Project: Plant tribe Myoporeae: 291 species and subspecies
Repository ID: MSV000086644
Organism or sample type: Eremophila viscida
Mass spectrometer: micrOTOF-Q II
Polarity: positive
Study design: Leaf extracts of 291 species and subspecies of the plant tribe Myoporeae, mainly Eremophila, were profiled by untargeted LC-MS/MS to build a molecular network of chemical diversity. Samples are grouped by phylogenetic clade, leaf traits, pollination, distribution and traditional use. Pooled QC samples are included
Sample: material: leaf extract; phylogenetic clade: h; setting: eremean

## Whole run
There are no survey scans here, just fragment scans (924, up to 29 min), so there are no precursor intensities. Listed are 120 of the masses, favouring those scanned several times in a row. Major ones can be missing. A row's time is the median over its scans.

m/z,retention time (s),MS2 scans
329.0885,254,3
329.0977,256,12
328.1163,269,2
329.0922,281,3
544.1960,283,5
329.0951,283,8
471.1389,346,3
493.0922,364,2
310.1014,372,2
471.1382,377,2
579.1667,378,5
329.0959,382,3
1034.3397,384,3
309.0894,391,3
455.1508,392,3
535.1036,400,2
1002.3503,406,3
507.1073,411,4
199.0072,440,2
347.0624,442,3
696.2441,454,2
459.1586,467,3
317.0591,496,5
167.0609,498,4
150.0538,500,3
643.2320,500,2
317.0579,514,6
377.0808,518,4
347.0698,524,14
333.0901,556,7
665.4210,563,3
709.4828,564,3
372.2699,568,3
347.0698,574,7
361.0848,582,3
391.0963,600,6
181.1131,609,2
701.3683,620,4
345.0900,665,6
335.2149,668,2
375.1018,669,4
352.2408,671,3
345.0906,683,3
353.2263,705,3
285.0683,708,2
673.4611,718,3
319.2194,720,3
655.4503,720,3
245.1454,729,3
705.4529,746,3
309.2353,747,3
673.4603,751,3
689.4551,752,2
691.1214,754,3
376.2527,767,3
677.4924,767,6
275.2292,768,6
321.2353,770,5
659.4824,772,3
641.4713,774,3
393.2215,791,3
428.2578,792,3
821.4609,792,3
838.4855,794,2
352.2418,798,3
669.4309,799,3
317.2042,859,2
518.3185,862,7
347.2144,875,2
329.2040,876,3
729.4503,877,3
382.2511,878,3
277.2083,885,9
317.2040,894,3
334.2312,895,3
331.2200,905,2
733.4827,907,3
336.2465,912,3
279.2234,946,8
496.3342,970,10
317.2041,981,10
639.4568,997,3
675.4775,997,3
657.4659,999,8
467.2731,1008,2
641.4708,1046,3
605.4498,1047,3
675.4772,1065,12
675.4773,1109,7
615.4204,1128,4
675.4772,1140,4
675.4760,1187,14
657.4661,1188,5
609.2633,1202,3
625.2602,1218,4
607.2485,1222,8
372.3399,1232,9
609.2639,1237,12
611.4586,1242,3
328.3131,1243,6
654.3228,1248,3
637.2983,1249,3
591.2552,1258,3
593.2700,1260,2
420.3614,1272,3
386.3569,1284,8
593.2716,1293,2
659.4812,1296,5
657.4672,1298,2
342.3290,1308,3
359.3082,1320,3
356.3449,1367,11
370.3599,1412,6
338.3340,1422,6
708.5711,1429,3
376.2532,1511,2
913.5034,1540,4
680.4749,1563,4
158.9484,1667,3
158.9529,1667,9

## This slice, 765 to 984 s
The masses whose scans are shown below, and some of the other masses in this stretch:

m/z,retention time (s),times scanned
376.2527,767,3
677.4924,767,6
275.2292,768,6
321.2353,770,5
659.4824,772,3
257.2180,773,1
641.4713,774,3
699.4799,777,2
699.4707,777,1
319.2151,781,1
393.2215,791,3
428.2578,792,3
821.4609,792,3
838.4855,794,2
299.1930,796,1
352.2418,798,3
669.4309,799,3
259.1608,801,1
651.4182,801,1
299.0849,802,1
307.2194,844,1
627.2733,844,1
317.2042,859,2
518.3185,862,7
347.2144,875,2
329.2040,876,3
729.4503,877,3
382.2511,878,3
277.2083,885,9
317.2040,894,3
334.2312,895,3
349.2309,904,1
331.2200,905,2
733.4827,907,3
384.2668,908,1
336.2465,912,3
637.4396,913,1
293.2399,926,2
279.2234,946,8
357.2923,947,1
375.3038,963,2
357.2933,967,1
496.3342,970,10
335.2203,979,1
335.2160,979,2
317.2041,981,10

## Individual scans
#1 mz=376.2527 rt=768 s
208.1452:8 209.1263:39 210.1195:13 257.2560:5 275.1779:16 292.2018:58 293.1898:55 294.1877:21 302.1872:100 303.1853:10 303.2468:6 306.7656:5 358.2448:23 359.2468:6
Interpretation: Best ion formula, uncertain: C21H34N3O3+. Estimated probability 0.63.
Candidates for C21H33N3O3 [M+H]+, with the chance of each:
  43% CC(C)(C)C(=O)Nc1cc(NC(=O)C(C)(C)C)cc(NC(=O)C(C)(C)C)c1
  4% CC(C)CC(=O)Nc1cc(NC(=O)C(C)(C)C)cc(NC(=O)C(C)(C)C)c1
  53% not listed
Peak assignments:
  208.1452 = C11H18N3O+ (loss of C10H16O2)
  209.1263 = C11H17N2O2+ (loss of C10H17NO)
  275.1779 = C16H23N2O2+ (loss of C5H11NO)
  292.2018 = C16H26N3O2+ (loss of C5H8O)
  294.1877 = C20H24NO+
  302.1872 = C17H24N3O2+ (loss of C4H10O)
  358.2448 = C21H32N3O2+ (loss of H2O)

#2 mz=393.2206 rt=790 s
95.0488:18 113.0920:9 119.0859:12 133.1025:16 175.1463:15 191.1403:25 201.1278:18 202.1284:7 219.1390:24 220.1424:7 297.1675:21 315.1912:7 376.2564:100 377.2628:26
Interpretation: Best ion formula, uncertain: C29H29O+. Possibly formed in the source. Some main peaks are unassigned, so the spectrum may be mixed.

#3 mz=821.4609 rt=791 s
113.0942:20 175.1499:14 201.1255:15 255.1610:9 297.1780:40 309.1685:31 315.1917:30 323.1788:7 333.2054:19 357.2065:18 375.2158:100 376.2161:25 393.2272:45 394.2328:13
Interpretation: Best ion formula, uncertain: C44H69O14+. A better scan would help confirm this. Estimated probability 0.82.
Peak assignments:
  113.0942 = C7H13O+
  175.1499 = C13H19+
  201.1255 = C14H17O+
  255.1610 = C14H23O4+
  309.1685 = C17H25O5+
  315.1917 = C20H27O3+
  323.1788 = C25H23+
  333.2054 = C20H29O4+
  357.2065 = C22H29O4+
  375.2158 = C22H31O5+
  393.2272 = C22H33O6+

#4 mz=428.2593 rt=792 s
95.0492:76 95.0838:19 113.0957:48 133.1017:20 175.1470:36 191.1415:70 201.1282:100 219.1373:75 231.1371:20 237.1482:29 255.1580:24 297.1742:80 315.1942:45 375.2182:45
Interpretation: Best ion formula, uncertain: C22H38NO7+. A better scan would help confirm this. Estimated probability 0.85.
Peak assignments:
  95.0492 = C6H7O+
  95.0838 = C7H11+
  113.0957 = C7H13O+
  133.1017 = C10H13+
  175.1470 = C13H19+
  191.1415 = C13H19O+
  201.1282 = C14H17O+
  219.1373 = C14H19O2+
  231.1371 = C15H19O2+
  237.1482 = C14H21O3+ (loss of C8H17NO4)
  255.1580 = C14H23O4+ (loss of C8H15NO3)
  315.1942 = C20H27O3+
  375.2182 = C22H31O5+ (loss of 2 H2O + NH3)

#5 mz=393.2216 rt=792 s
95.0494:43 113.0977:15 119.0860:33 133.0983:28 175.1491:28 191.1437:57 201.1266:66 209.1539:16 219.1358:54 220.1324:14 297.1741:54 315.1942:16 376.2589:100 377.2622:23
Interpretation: Best ion formula, uncertain: C22H33O6+. Another ion of the same compound would help confirm this. Estimated probability 0.66.
Peak assignments:
  95.0494 = C6H7O+
  113.0977 = C7H13O+
  119.0860 = C9H11+
  175.1491 = C13H19+
  191.1437 = C13H19O+
  201.1266 = C14H17O+ (loss of C8H16O5)
  209.1539 = C13H21O2+ (loss of C9H12O4)
  219.1358 = C14H19O2+ (loss of C8H14O4)
  315.1942 = C20H27O3+ (loss of C2H6O3)

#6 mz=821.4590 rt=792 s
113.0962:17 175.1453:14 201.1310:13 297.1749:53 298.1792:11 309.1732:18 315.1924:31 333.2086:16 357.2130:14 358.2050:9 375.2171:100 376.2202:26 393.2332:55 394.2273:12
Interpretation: Best ion formula, uncertain: C44H69O14+. Estimated probability 0.84.
Peak assignments:
  113.0962 = C7H13O+
  315.1924 = C20H27O3+
  333.2086 = C20H29O4+
  357.2130 = C15H33O9+
  375.2171 = C22H31O5+

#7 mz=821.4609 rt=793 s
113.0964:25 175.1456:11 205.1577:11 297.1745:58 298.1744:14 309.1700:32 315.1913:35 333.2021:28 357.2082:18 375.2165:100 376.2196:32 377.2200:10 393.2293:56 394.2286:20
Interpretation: Best ion formula, uncertain: C44H69O14+. Estimated probability 0.84.
Peak assignments:
  113.0964 = C7H13O+
  205.1577 = C14H21O+
  309.1700 = C17H25O5+
  333.2021 = C20H29O4+
  375.2165 = C22H31O5+
  393.2293 = C22H33O6+

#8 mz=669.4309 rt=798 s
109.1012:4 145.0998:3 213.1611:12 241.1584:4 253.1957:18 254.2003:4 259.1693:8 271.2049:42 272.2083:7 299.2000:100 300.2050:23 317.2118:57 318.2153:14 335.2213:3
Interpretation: The ion is C40H61O8+. Estimated probability 0.96.
Peak assignments:
  213.1611 = C16H21+
  241.1584 = C17H21O+
  253.1957 = C19H25+
  259.1693 = C17H23O2+
  271.2049 = C19H27O+
  299.2000 = C20H27O2+
  317.2118 = C20H29O3+

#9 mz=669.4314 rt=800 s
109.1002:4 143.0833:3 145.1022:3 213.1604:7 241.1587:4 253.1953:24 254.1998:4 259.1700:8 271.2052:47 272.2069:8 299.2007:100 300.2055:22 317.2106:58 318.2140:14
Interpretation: The ion is C40H61O8+. Estimated probability 0.96.
Peak assignments:
  253.1953 = C19H25+
  259.1700 = C17H23O2+
  271.2052 = C19H27O+
  299.2007 = C20H27O2+
  317.2106 = C20H29O3+

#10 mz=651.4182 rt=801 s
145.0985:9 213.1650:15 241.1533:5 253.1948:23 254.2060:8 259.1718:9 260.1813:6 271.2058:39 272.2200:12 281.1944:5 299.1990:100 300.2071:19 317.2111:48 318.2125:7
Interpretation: Best ion formula, uncertain: C40H59O7+. Another ion of the same compound would help confirm this. Estimated probability 0.75.
Peak assignments:
  213.1650 = C16H21+
  253.1948 = C19H25+
  259.1718 = C17H23O2+
  271.2058 = C19H27O+
  281.1944 = C13H29O6+
  299.1990 = C20H27O2+
  317.2111 = C20H29O3+

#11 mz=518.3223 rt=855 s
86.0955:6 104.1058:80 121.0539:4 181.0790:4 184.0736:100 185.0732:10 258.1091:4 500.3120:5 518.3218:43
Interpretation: C26H49NO7P+; most likely C26H48NO7P as [M+H]+. No structure assigned. Estimated probability 0.89. Likely class: Glycerophospholipids.
Peak assignments:
  86.0955 = C5H12N+
  104.1058 = C5H14NO+
  500.3120 = C26H47NO6P+ (loss of H2O)
  518.3218 = precursor

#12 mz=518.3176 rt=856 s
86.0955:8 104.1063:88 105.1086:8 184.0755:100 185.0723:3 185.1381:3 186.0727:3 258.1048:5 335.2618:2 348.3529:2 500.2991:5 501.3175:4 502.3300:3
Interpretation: C26H49NO7P+; most likely C26H48NO7P as [M+H]+. No structure assigned. Estimated probability 0.88. Likely class: Glycerophospholipids.
Peak assignments:
  86.0955 = C5H12N+
  104.1063 = C5H14NO+
  184.0755 = C12H10NO+

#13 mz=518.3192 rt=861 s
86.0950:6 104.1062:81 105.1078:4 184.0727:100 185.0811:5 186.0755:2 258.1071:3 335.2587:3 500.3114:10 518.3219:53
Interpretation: C26H49NO7P+; most likely C26H48NO7P as [M+H]+. No structure assigned. Estimated probability 0.89. Likely class: Glycerophospholipids.
Peak assignments:
  86.0950 = C5H12N+
  104.1062 = C5H14NO+
  184.0727 = C5H15NO4P+
  185.0811 = C9H13O4+
  500.3114 = C26H47NO6P+ (loss of H2O)
  518.3219 = precursor

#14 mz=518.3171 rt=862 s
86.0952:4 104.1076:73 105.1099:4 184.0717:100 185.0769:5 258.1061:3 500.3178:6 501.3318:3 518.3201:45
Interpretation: C26H49NO7P+; most likely C26H48NO7P as [M+H]+. No structure assigned. Estimated probability 0.90.
Peak assignments:
  104.1076 = C5H14NO+
  184.0717 = C5H15NO4P+
  500.3178 = C26H47NO6P+ (loss of H2O)
  518.3201 = precursor

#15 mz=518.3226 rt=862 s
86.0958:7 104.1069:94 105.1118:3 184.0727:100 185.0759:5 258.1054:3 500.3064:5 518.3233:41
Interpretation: C26H49NO7P+; most likely C26H48NO7P as [M+H]+. No structure assigned. Estimated probability 0.90. Likely class: Glycerophospholipids.
Peak assignments:
  86.0958 = C5H12N+
  104.1069 = C5H14NO+
  184.0727 = C5H15NO4P+
  518.3233 = precursor

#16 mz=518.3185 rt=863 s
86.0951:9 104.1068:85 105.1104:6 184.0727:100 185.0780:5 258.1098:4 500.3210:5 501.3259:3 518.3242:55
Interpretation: C26H49NO7P+; most likely C26H48NO7P as [M+H]+. No structure assigned. Estimated probability 0.90. Likely class: Glycerophospholipids.
Peak assignments:
  86.0951 = C5H12N+
  104.1068 = C5H14NO+
  184.0727 = C5H15NO4P+
  518.3242 = precursor

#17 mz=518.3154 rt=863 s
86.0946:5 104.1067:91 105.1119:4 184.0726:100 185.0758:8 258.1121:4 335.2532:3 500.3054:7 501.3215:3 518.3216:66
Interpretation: C26H49NO7P+; most likely C26H48NO7P as [M+H]+. No structure assigned. Estimated probability 0.90. Likely class: Glycerophospholipids.
Peak assignments:
  86.0946 = C5H12N+
  104.1067 = C5H14NO+
  184.0726 = C5H15NO4P+
  518.3216 = precursor

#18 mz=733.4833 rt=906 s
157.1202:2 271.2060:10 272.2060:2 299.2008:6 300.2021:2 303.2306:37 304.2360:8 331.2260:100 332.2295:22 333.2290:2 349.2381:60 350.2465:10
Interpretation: The ion is C42H69O10+. Estimated probability 0.99. Likely class: Steroids and steroid derivatives.
Peak assignments:
  271.2060 = C19H27O+
  299.2008 = C20H27O2+
  303.2306 = C20H31O2+
  331.2260 = C21H31O3+
  349.2381 = C21H33O4+

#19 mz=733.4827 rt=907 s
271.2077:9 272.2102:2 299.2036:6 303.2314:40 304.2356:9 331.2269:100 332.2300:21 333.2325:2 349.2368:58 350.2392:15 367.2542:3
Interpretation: The ion is C42H69O10+. Estimated probability 0.99.
Peak assignments:
  271.2077 = C19H27O+
  299.2036 = C20H27O2+
  303.2314 = C20H31O2+
  331.2269 = C21H31O3+
  349.2368 = C21H33O4+

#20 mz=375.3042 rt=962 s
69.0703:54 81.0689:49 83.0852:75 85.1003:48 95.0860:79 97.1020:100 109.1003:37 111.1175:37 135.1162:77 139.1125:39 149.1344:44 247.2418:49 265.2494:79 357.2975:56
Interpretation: Probably MG 18:0;O, C21H42O5, as [M+H]+. Estimated probability 0.82.
Peak assignments:
  69.0703 = C5H9+
  81.0689 = C6H9+
  83.0852 = C6H11+
  85.1003 = C6H13+
  95.0860 = C7H11+
  97.1020 = C7H13+
  109.1003 = C8H13+
  111.1175 = C8H15+
  135.1162 = C10H15+
  139.1125 = C9H15O+
  247.2418 = C18H31+
  265.2494 = C18H33O+
  357.2975 = C21H41O4+ (loss of H2O)

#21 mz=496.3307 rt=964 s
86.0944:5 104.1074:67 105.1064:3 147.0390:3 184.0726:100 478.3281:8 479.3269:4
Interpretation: The ion is C24H51NO7P+. Estimated probability 1.00. Likely class: Glycerophospholipids.
Peak assignments:
  104.1074 = C5H14NO+
  184.0726 = C5H15NO4P+
  478.3281 = C24H49NO6P+ (loss of H2O)

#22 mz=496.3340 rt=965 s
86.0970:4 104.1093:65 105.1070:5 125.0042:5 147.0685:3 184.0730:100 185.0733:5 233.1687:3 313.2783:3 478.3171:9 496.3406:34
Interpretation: The ion is C24H51NO7P+. Estimated probability 0.99.
Peak assignments:
  184.0730 = C5H15NO4P+
  496.3406 = precursor

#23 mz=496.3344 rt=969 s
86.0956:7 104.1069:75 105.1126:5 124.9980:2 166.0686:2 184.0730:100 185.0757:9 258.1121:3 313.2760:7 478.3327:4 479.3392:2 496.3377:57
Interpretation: The ion is C24H51NO7P+. Estimated probability 0.99. Likely class: Glycerophospholipids.
Peak assignments:
  86.0956 = C5H12N+
  104.1069 = C5H14NO+
  184.0730 = C5H15NO4P+
  478.3327 = C24H49NO6P+ (loss of H2O)
  496.3377 = precursor

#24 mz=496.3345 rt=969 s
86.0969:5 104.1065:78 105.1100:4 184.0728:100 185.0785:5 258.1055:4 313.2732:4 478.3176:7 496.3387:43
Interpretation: The ion is C24H51NO7P+. Estimated probability 0.99. Likely class: Glycerophospholipids.
Peak assignments:
  86.0969 = C5H12N+
  104.1065 = C5H14NO+
  184.0728 = C5H15NO4P+
  313.2732 = C19H37O3+ (loss of C5H14NO4P)
  496.3387 = precursor

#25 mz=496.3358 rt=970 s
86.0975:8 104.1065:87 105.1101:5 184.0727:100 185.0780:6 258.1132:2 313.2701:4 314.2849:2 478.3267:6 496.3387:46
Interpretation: The ion is C24H51NO7P+. Estimated probability 0.99. Likely class: Glycerophospholipids.
Peak assignments:
  86.0975 = C5H12N+
  104.1065 = C5H14NO+
  184.0727 = C5H15NO4P+
  313.2701 = C19H37O3+ (loss of C5H14NO4P)
  478.3267 = C24H49NO6P+ (loss of H2O)
  496.3387 = precursor

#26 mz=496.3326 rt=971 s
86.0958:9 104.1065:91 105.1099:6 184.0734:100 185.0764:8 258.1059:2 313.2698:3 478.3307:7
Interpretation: The ion is C24H51NO7P+. Estimated probability 1.00. Likely class: Glycerophospholipids.
Peak assignments:
  86.0958 = C5H12N+
  104.1065 = C5H14NO+
  478.3307 = C24H49NO6P+ (loss of H2O)

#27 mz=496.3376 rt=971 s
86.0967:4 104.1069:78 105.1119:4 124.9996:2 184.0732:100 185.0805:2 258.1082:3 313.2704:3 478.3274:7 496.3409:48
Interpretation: The ion is C24H51NO7P+. Estimated probability 0.99. Likely class: Glycerophospholipids.
Peak assignments:
  86.0967 = C5H12N+
  104.1069 = C5H14NO+
  184.0732 = C5H15NO4P+
  478.3274 = C24H49NO6P+ (loss of H2O)
  496.3409 = precursor

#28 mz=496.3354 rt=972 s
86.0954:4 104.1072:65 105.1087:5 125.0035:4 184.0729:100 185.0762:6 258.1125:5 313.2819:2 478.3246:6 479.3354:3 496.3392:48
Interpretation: The ion is C24H51NO7P+. Estimated probability 0.99. Likely class: Glycerophospholipids.
Peak assignments:
  104.1072 = C5H14NO+
  184.0729 = C5H15NO4P+
  478.3246 = C24H49NO6P+ (loss of H2O)
  496.3392 = precursor

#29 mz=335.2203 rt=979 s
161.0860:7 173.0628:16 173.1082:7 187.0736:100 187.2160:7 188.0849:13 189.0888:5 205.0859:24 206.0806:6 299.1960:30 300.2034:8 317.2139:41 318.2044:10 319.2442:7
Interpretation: Best ion formula, uncertain: C20H31O4+. Some main peaks are unassigned, so the spectrum may be mixed.

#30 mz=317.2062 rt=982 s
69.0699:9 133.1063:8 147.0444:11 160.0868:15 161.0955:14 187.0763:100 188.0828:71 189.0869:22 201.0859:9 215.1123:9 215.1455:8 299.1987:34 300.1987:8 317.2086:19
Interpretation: Best ion formula, uncertain: C20H29O3+. Estimated probability 0.78.
Peak assignments:
  69.0699 = C5H9+
  147.0444 = C9H7O2+ (loss of C11H22O)
  161.0955 = C11H13O+ (loss of C9H16O2)
  187.0763 = C12H11O2+ (loss of C8H18O)
  299.1987 = C20H27O2+ (loss of H2O)
  317.2086 = precursor

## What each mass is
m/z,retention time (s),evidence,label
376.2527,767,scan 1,tentatively C21H34N3O3+
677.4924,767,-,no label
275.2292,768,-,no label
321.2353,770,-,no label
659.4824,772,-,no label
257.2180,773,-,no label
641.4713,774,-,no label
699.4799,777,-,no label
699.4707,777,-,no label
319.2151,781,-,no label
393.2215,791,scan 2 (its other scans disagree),tentatively C29H29O+ (the spectrum may be mixed)
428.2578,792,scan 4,tentatively C22H38NO7+
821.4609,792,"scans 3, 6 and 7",tentatively C44H69O14+
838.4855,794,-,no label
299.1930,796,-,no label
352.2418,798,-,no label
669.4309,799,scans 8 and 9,C40H61O8+
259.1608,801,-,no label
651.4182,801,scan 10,tentatively C40H59O7+
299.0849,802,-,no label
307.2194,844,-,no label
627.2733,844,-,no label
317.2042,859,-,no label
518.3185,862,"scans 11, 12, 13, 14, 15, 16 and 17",probably C26H48NO7P [M+H]+
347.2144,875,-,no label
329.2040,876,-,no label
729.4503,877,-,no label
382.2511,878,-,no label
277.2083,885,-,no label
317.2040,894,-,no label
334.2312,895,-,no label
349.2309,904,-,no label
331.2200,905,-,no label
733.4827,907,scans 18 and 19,C42H69O10+
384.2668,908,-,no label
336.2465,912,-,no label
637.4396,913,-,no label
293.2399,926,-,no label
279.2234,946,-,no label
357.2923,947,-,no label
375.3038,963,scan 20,"likely MG 18:0;O, C21H42O5 [M+H]+"
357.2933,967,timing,probably [M+H-H2O]+ of the molecule that gives 375.3038 (likely MG 18:0;O)
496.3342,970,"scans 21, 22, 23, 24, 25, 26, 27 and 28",C24H51NO7P+
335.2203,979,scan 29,tentatively C20H31O4+ (the spectrum may be mixed)
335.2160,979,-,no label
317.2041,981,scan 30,tentatively C20H29O3+

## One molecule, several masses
- At 963 s, 2 masses probably come from one molecule, likely MG 18:0;O (C21H42O5): 375.3038 [M+H]+ and 357.2933 [M+H-H2O]+.